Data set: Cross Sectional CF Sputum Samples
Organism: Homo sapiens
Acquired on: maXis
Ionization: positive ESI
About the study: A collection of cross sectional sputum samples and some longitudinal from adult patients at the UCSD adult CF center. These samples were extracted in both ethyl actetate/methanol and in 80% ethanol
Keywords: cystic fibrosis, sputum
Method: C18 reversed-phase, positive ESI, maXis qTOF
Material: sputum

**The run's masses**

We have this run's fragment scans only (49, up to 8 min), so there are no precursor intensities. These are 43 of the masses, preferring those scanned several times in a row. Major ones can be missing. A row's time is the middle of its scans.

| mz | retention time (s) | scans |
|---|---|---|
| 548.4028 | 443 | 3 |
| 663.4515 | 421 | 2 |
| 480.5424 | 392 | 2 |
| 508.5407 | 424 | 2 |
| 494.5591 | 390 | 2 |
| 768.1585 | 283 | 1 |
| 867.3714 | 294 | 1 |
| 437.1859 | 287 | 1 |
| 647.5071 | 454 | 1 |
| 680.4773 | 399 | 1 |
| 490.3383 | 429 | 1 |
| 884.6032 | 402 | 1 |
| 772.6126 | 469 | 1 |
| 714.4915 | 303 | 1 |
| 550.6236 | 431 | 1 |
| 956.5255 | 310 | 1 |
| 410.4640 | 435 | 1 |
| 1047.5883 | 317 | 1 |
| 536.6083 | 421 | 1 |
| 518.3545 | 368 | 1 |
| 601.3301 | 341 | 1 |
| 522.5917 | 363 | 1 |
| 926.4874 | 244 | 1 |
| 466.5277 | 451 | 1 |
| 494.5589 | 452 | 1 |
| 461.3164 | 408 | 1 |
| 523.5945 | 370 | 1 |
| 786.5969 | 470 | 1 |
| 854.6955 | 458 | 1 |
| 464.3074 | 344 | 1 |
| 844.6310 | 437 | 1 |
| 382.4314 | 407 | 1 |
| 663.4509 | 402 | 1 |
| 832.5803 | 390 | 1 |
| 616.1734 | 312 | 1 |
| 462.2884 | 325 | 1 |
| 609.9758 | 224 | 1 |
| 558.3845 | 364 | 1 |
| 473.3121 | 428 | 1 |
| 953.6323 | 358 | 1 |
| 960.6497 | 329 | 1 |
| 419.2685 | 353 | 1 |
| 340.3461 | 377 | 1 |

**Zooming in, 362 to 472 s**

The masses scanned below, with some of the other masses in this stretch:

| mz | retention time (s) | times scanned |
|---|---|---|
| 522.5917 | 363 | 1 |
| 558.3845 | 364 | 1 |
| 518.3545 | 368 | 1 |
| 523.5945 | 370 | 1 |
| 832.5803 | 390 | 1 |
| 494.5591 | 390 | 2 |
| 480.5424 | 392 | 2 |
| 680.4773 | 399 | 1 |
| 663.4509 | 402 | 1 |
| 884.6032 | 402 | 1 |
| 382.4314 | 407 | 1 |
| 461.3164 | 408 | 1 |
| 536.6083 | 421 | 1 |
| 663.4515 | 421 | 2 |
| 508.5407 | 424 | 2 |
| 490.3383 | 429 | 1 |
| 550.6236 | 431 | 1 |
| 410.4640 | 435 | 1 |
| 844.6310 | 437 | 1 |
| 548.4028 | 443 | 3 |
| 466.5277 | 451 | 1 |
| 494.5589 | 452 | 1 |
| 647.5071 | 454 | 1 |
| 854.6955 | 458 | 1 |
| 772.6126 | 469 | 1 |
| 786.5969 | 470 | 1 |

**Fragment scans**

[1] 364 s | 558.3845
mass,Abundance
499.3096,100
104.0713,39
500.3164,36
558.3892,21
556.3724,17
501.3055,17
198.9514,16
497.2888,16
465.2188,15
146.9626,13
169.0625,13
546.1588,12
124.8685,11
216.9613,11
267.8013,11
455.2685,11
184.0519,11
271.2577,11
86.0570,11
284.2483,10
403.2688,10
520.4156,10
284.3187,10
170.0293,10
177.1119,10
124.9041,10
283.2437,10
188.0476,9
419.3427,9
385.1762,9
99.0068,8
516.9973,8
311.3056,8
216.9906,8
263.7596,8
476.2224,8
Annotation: Precursor loses C3H9N to 499.3096. By mass alone: 104.0713 C4H10NO2+. No confident formula. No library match.

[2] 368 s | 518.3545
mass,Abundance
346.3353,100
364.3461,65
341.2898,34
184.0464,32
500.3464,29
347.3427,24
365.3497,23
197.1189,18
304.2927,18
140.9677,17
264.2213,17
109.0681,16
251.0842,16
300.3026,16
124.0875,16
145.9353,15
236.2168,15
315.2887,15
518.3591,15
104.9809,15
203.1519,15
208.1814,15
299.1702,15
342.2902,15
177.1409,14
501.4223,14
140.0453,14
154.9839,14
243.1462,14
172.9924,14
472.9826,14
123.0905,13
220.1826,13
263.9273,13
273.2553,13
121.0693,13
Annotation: Precursor loses H2O to 500.3464. No confident formula. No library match.

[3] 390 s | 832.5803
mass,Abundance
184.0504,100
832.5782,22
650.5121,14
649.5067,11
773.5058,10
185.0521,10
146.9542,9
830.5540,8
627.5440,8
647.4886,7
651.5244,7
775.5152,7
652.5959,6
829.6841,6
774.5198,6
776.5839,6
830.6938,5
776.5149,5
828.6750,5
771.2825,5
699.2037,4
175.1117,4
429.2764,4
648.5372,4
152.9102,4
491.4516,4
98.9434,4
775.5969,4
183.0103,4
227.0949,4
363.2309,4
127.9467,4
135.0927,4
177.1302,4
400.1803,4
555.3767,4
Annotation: A weak lead: PC O-38:5;O, C46H84NO8P, [M+Na]+.
Fragment ions:
  175.1117 = C12H15O+
  773.5058 = C43H75NaO8P+ (loss of C3H9N)
  776.5149 = C42H76NNaO8P+ (loss of C4H8)
  832.5782 = precursor

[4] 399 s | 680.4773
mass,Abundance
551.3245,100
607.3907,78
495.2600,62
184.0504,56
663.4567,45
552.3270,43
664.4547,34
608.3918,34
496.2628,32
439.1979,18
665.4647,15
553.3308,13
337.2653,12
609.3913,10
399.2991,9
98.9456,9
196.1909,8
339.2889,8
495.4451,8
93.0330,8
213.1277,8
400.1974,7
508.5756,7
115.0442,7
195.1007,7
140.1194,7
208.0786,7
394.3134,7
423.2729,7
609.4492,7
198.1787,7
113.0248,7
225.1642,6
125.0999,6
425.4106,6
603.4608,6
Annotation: Ion formula probably C42H67NO4P+.
Fragment ions:
  93.0330 = C6H5O+
  213.1277 = C15H17O+
  225.1642 = C17H21+
  496.2628 = C29H39NO4P+
  551.3245 = C34H48O4P+
  607.3907 = C38H56O4P+ (loss of C4H11N)
  609.3913 = C37H56NO4P+•
  663.4567 = C42H64O4P+ (loss of NH3)

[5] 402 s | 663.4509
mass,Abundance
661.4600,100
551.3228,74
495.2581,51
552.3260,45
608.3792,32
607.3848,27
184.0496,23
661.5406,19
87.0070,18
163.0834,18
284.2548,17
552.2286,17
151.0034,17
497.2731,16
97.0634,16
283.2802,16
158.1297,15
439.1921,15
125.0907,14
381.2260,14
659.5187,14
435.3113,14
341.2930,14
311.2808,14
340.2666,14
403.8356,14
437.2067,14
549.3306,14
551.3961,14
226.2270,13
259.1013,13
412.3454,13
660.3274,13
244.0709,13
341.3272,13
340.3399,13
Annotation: Ion formula probably C42H64O4P+. This scan alone may not settle the call. Some main peaks are unassigned, so the spectrum may be mixed.

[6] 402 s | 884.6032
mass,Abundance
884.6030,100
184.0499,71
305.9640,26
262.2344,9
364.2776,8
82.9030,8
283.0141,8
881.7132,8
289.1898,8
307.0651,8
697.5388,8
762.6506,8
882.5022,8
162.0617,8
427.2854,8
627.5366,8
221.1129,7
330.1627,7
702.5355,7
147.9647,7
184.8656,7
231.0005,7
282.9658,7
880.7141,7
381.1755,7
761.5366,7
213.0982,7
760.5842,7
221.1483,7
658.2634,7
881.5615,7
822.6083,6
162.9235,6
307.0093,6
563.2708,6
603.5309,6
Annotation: Probably Hex2Cer 34:1;O2, C46H87NO13, as [M+Na]+. Another ion of the same compound would help confirm this.
Fragment ions:
  213.0982 = C7H17O7+
  364.2776 = C26H36O+•
  427.2854 = C27H39O4+
  627.5366 = C39H72NaO4+
  697.5388 = C44H73O6+
  702.5355 = C41H75NaO7+•
  822.6083 = C45H85NNaO10+ (loss of CH2O3)
  884.6030 = precursor

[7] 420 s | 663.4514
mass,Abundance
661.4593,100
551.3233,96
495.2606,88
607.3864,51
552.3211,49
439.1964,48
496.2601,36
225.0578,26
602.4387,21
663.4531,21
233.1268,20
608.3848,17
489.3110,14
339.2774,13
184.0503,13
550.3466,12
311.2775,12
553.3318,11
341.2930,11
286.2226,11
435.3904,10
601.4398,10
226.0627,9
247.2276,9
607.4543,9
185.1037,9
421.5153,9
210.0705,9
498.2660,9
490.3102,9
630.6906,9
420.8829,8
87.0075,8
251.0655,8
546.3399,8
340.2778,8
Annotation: The ion is C42H64O4P+. This scan alone may not settle the call. Some main peaks are unassigned, so the spectrum may be mixed.

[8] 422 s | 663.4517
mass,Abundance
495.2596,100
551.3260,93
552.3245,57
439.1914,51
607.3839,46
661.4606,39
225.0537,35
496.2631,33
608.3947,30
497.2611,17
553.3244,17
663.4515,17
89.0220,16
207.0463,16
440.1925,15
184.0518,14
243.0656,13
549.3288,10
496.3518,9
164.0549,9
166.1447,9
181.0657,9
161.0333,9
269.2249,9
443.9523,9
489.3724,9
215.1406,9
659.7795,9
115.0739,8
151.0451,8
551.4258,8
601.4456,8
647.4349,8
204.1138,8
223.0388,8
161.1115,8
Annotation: The ion is C42H64O4P+. Some main peaks are unassigned, so the spectrum may be mixed.

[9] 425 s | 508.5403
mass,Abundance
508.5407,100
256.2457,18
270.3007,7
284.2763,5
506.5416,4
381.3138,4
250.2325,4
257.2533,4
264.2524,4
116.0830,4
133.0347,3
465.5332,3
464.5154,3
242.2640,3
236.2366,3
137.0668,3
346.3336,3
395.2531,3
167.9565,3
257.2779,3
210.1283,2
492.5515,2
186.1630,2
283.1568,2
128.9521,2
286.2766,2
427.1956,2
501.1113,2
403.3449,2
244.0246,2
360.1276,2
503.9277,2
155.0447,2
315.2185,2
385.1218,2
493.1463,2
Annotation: Precursor loses HNCO to 465.5332. By mass alone: 155.0447 C6H7N2O3+. No confident formula. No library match.

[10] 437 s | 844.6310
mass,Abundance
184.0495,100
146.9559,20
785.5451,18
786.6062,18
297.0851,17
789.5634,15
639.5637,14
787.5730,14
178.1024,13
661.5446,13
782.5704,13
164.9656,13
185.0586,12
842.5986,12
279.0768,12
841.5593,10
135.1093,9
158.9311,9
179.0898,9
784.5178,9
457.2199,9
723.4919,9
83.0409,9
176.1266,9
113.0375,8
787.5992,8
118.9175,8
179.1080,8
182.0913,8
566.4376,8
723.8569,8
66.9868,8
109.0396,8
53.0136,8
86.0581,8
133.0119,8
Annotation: By mass alone: 109.0396 C5H5N2O+, 53.0136 C2HN2+. No confident formula. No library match.

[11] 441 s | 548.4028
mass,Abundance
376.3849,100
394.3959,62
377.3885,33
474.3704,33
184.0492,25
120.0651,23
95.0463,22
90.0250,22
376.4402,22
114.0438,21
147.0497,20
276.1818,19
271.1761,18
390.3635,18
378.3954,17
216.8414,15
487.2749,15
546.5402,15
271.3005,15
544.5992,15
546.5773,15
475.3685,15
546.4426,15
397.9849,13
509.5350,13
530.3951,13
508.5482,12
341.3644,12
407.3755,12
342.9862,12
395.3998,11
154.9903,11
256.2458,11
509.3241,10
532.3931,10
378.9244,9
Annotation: Precursor loses H2O to 530.3951. By mass alone: 120.0651 C4H10NO3+. No confident formula. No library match.

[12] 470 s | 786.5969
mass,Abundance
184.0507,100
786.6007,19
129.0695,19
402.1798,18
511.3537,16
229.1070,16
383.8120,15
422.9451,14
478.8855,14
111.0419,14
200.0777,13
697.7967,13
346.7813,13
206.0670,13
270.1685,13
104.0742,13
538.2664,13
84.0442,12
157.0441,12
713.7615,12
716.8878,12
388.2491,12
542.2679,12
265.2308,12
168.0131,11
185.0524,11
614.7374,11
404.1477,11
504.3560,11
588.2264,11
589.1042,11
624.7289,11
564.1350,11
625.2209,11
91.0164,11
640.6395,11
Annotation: By mass alone: 129.0695 C10H9+, 84.0442 C4H6NO+. No confident formula. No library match.

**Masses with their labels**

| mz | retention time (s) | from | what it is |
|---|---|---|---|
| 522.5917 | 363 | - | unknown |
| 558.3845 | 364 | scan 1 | unknown |
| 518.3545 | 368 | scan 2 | unknown |
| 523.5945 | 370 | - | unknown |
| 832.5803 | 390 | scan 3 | tentatively PC O-38:5;O, C46H84NO8P [M+Na]+ |
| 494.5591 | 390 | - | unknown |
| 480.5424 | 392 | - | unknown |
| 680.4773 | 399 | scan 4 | tentatively C42H67NO4P+ |
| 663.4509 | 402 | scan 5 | tentatively C42H64O4P+ (the spectrum may be mixed) |
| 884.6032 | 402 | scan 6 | likely Hex2Cer 34:1;O2, C46H87NO13 [M+Na]+ |
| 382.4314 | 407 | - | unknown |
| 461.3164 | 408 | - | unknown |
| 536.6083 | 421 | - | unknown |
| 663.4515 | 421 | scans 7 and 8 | probably C42H64O4P+ (the spectrum may be mixed) |
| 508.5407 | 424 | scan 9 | unknown |
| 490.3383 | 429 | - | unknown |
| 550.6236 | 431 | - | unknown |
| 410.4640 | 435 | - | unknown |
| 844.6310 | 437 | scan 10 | unknown |
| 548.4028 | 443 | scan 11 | unknown |
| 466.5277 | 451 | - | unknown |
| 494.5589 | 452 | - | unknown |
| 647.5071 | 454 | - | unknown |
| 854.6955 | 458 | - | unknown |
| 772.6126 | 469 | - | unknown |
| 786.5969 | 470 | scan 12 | unknown |